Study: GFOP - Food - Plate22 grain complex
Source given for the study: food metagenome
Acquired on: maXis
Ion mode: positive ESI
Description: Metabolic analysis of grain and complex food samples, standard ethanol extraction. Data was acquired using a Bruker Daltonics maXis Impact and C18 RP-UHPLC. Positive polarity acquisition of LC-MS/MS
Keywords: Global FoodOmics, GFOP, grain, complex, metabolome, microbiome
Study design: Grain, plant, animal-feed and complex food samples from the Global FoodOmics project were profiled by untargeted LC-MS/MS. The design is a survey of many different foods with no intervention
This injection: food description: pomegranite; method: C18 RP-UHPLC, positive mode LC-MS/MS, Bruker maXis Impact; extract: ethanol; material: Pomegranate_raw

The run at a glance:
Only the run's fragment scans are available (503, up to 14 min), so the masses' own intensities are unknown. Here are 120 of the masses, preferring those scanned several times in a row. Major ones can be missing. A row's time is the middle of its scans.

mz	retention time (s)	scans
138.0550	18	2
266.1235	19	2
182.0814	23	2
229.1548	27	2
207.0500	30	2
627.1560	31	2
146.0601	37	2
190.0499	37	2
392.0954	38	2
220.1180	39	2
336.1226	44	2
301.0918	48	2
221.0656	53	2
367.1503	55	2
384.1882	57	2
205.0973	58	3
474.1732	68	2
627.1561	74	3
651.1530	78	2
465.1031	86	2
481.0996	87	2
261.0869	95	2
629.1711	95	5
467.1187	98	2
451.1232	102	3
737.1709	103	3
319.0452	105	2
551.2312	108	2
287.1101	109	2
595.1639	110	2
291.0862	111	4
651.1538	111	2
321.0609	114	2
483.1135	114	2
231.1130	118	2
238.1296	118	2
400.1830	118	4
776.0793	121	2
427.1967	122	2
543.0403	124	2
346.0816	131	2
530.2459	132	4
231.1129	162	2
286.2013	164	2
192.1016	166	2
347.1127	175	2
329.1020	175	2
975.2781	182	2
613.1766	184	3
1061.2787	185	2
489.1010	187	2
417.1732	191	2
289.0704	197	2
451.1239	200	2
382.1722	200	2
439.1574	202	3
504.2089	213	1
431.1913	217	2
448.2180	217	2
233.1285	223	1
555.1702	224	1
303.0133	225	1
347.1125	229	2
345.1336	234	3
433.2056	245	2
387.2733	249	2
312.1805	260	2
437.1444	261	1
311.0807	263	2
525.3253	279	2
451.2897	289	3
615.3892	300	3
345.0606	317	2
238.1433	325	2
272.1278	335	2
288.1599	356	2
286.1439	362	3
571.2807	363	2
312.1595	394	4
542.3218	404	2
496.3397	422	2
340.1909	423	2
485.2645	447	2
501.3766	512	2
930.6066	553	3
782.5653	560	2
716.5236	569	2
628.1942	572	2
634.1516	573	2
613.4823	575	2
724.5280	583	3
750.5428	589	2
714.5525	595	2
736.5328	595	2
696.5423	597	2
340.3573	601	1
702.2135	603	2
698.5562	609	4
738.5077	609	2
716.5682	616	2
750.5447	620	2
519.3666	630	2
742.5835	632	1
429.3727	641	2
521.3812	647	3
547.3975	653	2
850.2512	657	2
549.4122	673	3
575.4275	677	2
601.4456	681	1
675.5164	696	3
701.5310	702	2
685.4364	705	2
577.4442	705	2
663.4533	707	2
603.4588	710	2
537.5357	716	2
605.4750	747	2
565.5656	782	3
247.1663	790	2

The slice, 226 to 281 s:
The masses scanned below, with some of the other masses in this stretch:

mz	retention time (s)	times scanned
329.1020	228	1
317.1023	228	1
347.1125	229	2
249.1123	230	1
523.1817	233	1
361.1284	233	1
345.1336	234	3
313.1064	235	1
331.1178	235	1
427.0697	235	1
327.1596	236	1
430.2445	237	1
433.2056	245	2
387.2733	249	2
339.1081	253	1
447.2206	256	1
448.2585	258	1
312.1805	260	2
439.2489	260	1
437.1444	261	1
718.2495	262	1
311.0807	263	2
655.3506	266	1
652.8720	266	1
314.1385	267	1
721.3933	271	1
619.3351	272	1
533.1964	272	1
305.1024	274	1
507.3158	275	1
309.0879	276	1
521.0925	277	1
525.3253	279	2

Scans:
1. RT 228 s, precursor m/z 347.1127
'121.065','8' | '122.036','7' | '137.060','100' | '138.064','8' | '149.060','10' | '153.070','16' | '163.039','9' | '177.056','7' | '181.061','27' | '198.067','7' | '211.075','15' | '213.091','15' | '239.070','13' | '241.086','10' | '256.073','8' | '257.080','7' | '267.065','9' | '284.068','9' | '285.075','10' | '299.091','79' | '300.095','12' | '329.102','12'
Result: Tentatively COc1cc(C2Oc3c(OC)cc(C(=O)O)cc3C2CO)ccc1O (C18H18O7, [M+H]+).
Ranked candidates for C18H18O7 [M+H]+:
COc1cc(C2Oc3c(OC)cc(C(=O)O)cc3C2CO)ccc1O 50%
none of these 50%
Peaks:
329.102: C18H17O6+ (H2O lost)
299.091: C17H15O5+ (CH4O2 lost)
285.075: C16H13O5+ (C2H6O2 lost)
267.065: C16H11O4+
257.080: C15H13O4+ (C3H6O3 lost)
241.086: C15H13O3+
239.070: C15H11O3+
213.091: C14H13O2+
211.075: C14H11O2+
177.056: C10H9O3+
163.039: C9H7O3+
153.070: C12H9+
149.060: C9H9O2+
137.060: C8H9O2+
121.065: C8H9O+

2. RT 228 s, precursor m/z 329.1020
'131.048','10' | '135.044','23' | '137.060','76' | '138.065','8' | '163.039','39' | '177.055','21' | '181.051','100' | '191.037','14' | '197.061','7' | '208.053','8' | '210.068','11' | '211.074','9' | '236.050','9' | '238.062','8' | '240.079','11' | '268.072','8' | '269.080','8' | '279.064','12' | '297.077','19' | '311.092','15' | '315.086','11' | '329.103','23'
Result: Appears at about the same time as scan 1, and together they fit one molecule, C18H18O7, as [M+H]+ there and [M+H-H2O]+ here. That would make the ion C18H17O6+.
Peaks:
329.103: C18H17O6+ precursor
315.086: C17H15O6+ (CH2 lost)
311.092: C18H15O5+ (H2O lost)
297.077: C17H13O5+ (CH4O lost)
279.064: C17H11O4+
240.079: C15H12O3+•
210.068: C14H10O2+•
177.055: C10H9O3+
163.039: C9H7O3+
137.060: C8H9O2+
135.044: C8H7O2+
131.048: C9H7O+

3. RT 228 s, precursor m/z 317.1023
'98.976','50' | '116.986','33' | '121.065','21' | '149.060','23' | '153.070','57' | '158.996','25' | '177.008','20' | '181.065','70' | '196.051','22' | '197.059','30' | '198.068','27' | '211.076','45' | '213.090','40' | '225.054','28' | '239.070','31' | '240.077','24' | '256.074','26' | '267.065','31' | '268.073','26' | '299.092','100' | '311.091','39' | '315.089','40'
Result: Likely formula C17H16O6 ([M+H]+, ion C17H17O6+).
Peaks:
299.092: C17H15O5+ (H2O lost)
268.073: C16H12O4+•
267.065: C16H11O4+
256.074: C15H12O4+•
239.070: C15H11O3+ (C2H6O3 lost)
225.054: C14H9O3+ (C3H8O3 lost)
211.076: C14H11O2+
198.068: C13H10O2+•
197.059: C13H9O2+
196.051: C13H8O2+•
181.065: C13H9O+
153.070: C12H9+
149.060: C9H9O2+
121.065: C8H9O+

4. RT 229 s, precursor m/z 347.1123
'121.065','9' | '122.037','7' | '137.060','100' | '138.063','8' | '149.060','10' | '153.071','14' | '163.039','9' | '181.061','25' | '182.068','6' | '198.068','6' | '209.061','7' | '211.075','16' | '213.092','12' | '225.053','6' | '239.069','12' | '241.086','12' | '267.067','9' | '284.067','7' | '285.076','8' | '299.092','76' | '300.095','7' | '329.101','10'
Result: Likely formula C18H18O7 ([M+H]+, ion C18H19O7+).
Ranked candidates for C18H18O7 [M+H]+:
COc1cc(C2Oc3c(OC)cc(C(=O)O)cc3C2CO)ccc1O 53%
none of these 47%
Peaks:
299.092: C17H15O5+ (CH4O2 lost)
285.076: C16H13O5+ (C2H6O2 lost)
241.086: C15H13O3+
213.092: C14H13O2+
211.075: C14H11O2+
163.039: C9H7O3+
153.071: C12H9+
149.060: C9H9O2+
137.060: C8H9O2+
121.065: C8H9O+

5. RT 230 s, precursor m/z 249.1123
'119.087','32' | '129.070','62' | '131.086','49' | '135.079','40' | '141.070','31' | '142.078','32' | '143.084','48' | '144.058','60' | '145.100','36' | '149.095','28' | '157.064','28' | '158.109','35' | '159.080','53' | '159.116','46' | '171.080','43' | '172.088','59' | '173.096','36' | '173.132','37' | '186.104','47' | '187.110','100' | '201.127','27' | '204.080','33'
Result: Tentative composition C14H17O4+.
Peaks:
186.104: C13H14O+•
173.096: C12H13O+ (C2H4O3 lost)
172.088: C12H12O+•
171.080: C12H11O+ (C2H6O3 lost)
159.116: C12H15+ (C2H2O4 lost)
159.080: C11H11O+ (C3H6O3 lost)
158.109: C12H14+•
157.064: C11H9O+ (C3H8O3 lost)
144.058: C10H8O+•
142.078: C11H10+•
141.070: C11H9+
131.086: C10H11+
129.070: C10H9+
119.087: C9H11+

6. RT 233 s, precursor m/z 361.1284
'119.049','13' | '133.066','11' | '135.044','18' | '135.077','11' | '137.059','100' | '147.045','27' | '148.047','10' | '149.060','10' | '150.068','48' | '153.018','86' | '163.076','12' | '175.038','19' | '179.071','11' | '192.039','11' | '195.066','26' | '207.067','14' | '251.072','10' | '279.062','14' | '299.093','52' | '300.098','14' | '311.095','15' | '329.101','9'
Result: The ion is C19H21O7+.
Peaks:
299.093: C17H15O5+ (C2H6O2 lost)
195.066: C10H11O4+
179.071: C10H11O3+
175.038: C10H7O3+
163.076: C10H11O2+
153.018: C7H5O4+
150.068: C9H10O2+•
149.060: C9H9O2+
137.059: C8H9O2+
135.044: C8H7O2+
119.049: C8H7O+

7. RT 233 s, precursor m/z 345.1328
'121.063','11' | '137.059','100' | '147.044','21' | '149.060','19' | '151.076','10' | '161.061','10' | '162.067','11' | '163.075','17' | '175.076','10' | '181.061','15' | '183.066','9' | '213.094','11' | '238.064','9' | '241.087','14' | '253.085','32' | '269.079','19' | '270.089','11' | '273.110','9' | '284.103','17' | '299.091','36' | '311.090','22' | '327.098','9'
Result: Tentative composition C19H21O6+.
Peaks:
299.091: C17H15O5+ (C2H6O lost)
284.103: C17H16O4+•
270.089: C16H14O4+•
253.085: C16H13O3+ (C3H8O3 lost)
183.066: C9H11O4+
175.076: C11H11O2+
163.075: C10H11O2+
162.067: C10H10O2+•
161.061: C10H9O2+
151.076: C9H11O2+
149.060: C9H9O2+
147.044: C9H7O2+
137.059: C8H9O2+

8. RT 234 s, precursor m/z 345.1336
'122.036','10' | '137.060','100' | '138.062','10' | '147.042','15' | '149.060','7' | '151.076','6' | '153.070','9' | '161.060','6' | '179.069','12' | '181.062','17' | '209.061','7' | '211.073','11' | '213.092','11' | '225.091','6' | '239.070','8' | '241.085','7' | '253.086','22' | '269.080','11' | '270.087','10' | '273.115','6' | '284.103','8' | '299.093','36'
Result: Tentative composition C19H21O6+.
Peaks:
299.093: C17H15O5+ (C2H6O lost)
269.080: C16H13O4+ (C3H8O2 lost)
253.086: C16H13O3+ (C3H8O3 lost)
239.070: C15H11O3+
225.091: C15H13O2+
213.092: C14H13O2+
209.061: C14H9O2+
161.060: C10H9O2+
153.070: C12H9+
151.076: C9H11O2+
149.060: C9H9O2+
137.060: C8H9O2+
122.036: C7H6O2+•

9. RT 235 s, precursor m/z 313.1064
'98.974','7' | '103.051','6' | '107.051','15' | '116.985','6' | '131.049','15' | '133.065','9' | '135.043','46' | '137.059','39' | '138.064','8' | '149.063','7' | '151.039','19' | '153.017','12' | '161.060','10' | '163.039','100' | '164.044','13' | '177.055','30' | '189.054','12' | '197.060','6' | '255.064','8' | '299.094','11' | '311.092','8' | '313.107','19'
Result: Likely formula C18H16O5 ([M+H]+, ion C18H17O5+).
Peaks:
313.107: C18H17O5+ precursor
255.064: C15H11O4+ (C3H6O lost)
197.060: C13H9O2+
189.054: C11H9O3+
177.055: C10H9O3+
163.039: C9H7O3+
161.060: C10H9O2+
151.039: C8H7O3+
135.043: C8H7O2+
133.065: C9H9O+
131.049: C9H7O+

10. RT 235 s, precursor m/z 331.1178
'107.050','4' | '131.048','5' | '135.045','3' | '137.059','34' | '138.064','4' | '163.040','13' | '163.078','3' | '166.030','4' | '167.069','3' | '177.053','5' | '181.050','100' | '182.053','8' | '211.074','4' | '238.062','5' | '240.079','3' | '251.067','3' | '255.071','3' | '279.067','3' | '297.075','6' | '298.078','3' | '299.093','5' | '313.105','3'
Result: The ion is C18H19O6+. This ion alone may not settle the call.
Peaks:
299.093: C17H15O5+ (CH4O lost)
297.075: C17H13O5+
181.050: C9H9O4+
163.040: C9H7O3+
137.059: C8H9O2+

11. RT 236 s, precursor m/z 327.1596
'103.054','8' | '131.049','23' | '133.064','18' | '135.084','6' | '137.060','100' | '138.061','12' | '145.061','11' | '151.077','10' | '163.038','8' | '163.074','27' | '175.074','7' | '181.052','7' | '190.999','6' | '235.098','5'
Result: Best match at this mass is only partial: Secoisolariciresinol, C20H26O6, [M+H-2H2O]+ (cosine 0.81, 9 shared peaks). No confident formula. Small ions: 137.060 C8H9O2+.

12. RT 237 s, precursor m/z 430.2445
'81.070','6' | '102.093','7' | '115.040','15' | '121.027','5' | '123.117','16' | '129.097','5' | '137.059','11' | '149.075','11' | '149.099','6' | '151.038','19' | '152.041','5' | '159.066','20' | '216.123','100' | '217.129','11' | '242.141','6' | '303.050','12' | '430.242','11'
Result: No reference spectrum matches. No confident formula. Small ions: 123.117 C9H15+, 81.070 C6H9+.

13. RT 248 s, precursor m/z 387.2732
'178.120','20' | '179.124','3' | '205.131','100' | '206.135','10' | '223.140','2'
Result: The ion is C20H36N4NaO2+.
Peaks:
205.131: C10H18N2NaO+
178.120: C9H17NNaO+

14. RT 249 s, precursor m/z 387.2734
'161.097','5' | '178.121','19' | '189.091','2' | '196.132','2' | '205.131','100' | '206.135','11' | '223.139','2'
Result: The ion is C20H36N4NaO2+.
Peaks:
205.131: C10H18N2NaO+
178.121: C9H17NNaO+
161.097: C11H13O+

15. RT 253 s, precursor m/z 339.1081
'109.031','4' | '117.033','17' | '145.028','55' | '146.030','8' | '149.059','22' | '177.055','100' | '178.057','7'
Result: The ion is C16H19O8+. Likely class: Cinnamic acids and derivatives.
Peaks:
177.055: C10H9O3+
149.059: C9H9O2+
145.028: C9H5O2+
117.033: C8H5O+

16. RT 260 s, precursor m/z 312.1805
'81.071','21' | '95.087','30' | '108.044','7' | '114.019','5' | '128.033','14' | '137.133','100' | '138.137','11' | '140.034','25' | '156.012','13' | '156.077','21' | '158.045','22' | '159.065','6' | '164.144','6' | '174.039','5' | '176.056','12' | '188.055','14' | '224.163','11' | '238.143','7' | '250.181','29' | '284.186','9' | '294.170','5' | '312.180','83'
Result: Likely formula C16H25NO5 ([M+H]+, ion C16H26NO5+).
Peaks:
312.180: C16H26NO5+ precursor
294.170: C16H24NO4+ (H2O lost)
284.186: C15H26NO4+ (CO lost)
250.181: C15H24NO2+ (CH2O3 lost)
238.143: C13H20NO3+ (C3H6O2 lost)
188.055: C7H10NO5+
176.056: C6H10NO5+
174.039: C6H8NO5+
164.144: C11H18N+
159.065: C7H11O4+
158.045: C6H8NO4+
140.034: C6H6NO3+
137.133: C10H17+
128.033: C5H6NO3+
114.019: C4H4NO3+
108.044: C6H6NO+
81.071: C6H9+

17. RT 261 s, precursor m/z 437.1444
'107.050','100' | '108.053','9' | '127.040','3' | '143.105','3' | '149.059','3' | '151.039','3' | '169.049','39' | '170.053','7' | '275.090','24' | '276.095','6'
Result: [M+H]+ of C21H24O10; probably Phloridzin, O=C(CCc1ccc(O)cc1)c1c(O)cc(O)cc1OC1OC(CO)C(O)C(O)C1O or a near isomer.
Peaks:
275.090: C15H15O5+
169.049: C8H9O4+
107.050: C7H7O+

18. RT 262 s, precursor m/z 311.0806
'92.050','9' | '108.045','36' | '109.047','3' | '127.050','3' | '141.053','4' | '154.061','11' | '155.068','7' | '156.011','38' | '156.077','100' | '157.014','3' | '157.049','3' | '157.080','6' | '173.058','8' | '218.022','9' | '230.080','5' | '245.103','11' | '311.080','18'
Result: Likely Sulfadimethoxine, COc1cc(NS(=O)(=O)c2ccc(N)cc2)nc(OC)n1 (C12H14N4O4S, [M+H]+). Likely class: Benzene and substituted derivatives.
Ranked candidates for C12H14N4O4S [M+H]+:
Sulfadimethoxine, COc1cc(NS(=O)(=O)c2ccc(N)cc2)nc(OC)n1 79%
sulphamoprine, COc1cc(OC)nc(NS(=O)(=O)c2ccc(N)cc2)n1 9%
Sulfadoxine, COc1ncnc(NS(=O)(=O)c2ccc(N)cc2)c1OC 5%
none of these 7%
Peaks:
311.080: C12H15N4O4S+ precursor
245.103: C12H13N4O2+ (H2O2S lost)
218.022: C6H8N3O4S+ (C6H7N lost)
156.077: C6H10N3O2+
156.011: C6H6NO2S+
154.061: C6H8N3O2+
108.045: C6H6NO+
92.050: C6H6N+

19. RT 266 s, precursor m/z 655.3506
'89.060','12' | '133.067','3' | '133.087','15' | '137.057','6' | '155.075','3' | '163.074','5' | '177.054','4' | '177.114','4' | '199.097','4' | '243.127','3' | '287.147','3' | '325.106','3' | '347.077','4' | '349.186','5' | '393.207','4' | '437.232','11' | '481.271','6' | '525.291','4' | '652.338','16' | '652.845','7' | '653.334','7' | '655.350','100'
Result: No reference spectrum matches. No confident formula. Small ions: 133.087 C6H13O3+, 89.060 C4H9O2+.

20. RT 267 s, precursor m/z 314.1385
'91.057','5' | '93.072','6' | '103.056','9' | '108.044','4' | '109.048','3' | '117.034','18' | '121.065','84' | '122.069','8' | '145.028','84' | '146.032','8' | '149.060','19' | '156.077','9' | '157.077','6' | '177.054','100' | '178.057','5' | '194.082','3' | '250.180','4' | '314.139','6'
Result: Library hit: feruloyltyramine; C18H19NO4; [M+H]+; COc1cc(C=CC(=O)NCCc2ccc(O)cc2)ccc1O.
Peaks:
314.139: C18H20NO4+ precursor
194.082: C10H12NO3+
177.054: C10H9O3+ feruloyl acylium
149.060: C9H9O2+
145.028: C9H5O2+
121.065: C8H9O+
117.034: C8H5O+

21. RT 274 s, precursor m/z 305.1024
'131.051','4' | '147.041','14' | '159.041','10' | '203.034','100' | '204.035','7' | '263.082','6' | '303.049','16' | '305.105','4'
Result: Neutral formula C16H16O6 ([M+H]+); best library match Oxypeucedanin, SMILES CC(C)(O)C(O)COc1c2ccoc2cc2oc(=O)ccc12.
Peaks:
305.105: C16H17O6+ precursor
203.034: C11H7O4+

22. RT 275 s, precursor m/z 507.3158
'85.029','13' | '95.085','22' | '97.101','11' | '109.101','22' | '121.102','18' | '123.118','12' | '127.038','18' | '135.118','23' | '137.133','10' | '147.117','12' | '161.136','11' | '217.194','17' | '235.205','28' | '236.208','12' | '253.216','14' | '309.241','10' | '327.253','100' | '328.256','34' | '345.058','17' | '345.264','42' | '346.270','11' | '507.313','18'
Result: Tentative composition C25H47O10+.
Peaks:
507.313: C25H47O10+ precursor
345.264: C19H37O5+
327.253: C19H35O4+
253.216: C16H29O2+
235.205: C16H27O+
147.117: C11H15+
137.133: C10H17+
135.118: C10H15+
123.118: C9H15+
121.102: C9H13+
109.101: C8H13+
97.101: C7H13+
95.085: C7H11+
85.029: C4H5O2+

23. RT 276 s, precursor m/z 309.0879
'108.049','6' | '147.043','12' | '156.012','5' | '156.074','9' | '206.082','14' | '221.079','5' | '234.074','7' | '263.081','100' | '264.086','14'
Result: Likely formula C17H12N2O4 ([M+H]+, ion C17H13N2O4+). This scan alone may not settle the call.
Ranked candidates for C17H12N2O4 [M+H]+:
Flazin, O=C(O)c1cc2c([nH]c3ccccc32)c(-c2ccc(CO)o2)n1 43%
O=C1c2ncccc2-c2[nH]c(=O)c3cc(CO)c(CO)cc3c21 6%
Chaetominedione, O=c1[nH]c(O)c2cc3ccccc3nc2c1-c1ccc(CO)o1 3%
none of these 48%
Peaks:
263.081: C16H11N2O2+ (CH2O2 lost)

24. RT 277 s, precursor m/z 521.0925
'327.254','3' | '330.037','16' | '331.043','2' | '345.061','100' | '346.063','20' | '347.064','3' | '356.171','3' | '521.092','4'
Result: Tentatively COc1c(-c2ccc(OC3OC(C(=O)O)C(O)C(O)C3O)c(O)c2)oc2cc3c(c(O)c2c1=O)OCO3 or a related isomer (C23H20O14, [M+H]+).
Ranked candidates for C23H20O14 [M+H]+:
COc1c(-c2ccc(OC3OC(C(=O)O)C(O)C(O)C3O)c(O)c2)oc2cc3c(c(O)c2c1=O)OCO3 24%
none of these 76%
Peaks:
521.092: C23H21O14+ precursor
345.061: C17H13O8+
330.037: C16H10O8+•

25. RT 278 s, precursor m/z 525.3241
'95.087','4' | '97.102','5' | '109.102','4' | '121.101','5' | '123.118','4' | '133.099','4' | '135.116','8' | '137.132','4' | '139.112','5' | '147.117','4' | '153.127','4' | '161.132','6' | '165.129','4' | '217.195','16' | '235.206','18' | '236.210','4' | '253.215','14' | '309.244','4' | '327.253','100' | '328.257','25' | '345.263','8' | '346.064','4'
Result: Likely formula C25H48O11 ([M+H]+, ion C25H49O11+).
Peaks:
345.263: C19H37O5+
327.253: C19H35O4+
253.215: C16H29O2+
235.206: C16H27O+
217.195: C16H25+
161.132: C12H17+
139.112: C9H15O+
137.132: C10H17+
135.116: C10H15+
121.101: C9H13+

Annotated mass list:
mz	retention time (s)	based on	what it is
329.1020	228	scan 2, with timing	probably [M+H-H2O]+ of the molecule that gives 347.1125 (tentatively COc1cc(C2Oc3c(OC)cc(C(=O)O)cc3C2CO)ccc1O)
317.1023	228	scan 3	probably C17H16O6 [M+H]+
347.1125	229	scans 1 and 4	tentatively COc1cc(C2Oc3c(OC)cc(C(=O)O)cc3C2CO)ccc1O, C18H18O7 [M+H]+
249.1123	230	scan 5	tentatively C14H17O4+
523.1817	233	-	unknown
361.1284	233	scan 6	C19H21O7+
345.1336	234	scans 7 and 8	tentatively C19H21O6+
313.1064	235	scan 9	probably C18H16O5 [M+H]+
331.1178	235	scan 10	probably C18H19O6+
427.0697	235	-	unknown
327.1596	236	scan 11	unknown
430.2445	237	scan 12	unknown
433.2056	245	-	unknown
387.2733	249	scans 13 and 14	C20H36N4NaO2+
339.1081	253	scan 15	C16H19O8+
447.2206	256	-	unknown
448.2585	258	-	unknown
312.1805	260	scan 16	probably C16H25NO5 [M+H]+
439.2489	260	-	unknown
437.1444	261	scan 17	likely Phloridzin or an isomer, C21H24O10 [M+H]+
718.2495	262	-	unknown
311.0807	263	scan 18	likely Sulfadimethoxine, C12H14N4O4S [M+H]+, often an added standard
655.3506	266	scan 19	unknown
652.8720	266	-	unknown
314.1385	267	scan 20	putatively feruloyltyramine, C18H19NO4 [M+H]+
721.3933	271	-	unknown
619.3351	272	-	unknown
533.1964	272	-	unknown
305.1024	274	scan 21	putatively Oxypeucedanin, C16H16O6 [M+H]+
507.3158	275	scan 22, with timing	probably [M+H-H2O]+ of the molecule that gives 525.3253 (C25H48O11)
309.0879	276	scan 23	probably C17H12N2O4 [M+H]+
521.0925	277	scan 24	tentatively COc1c(-c2ccc(OC3OC(C(=O)O)C(O)C(O)C3O)c(O)c2)oc2cc3c(c(O)c2c1=O)OCO3 or an isomer, C23H20O14 [M+H]+
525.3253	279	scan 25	probably C25H48O11 [M+H]+

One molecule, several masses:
- At 229 s, 2 masses probably come from one molecule, tentatively COc1cc(C2Oc3c(OC)cc(C(=O)O)cc3C2CO)ccc1O (C18H18O7): 347.1125 [M+H]+ and 329.1020 [M+H-H2O]+.
- At 279 s, 2 masses probably come from one molecule, C25H48O11: 525.3253 [M+H]+ and 507.3158 [M+H-H2O]+.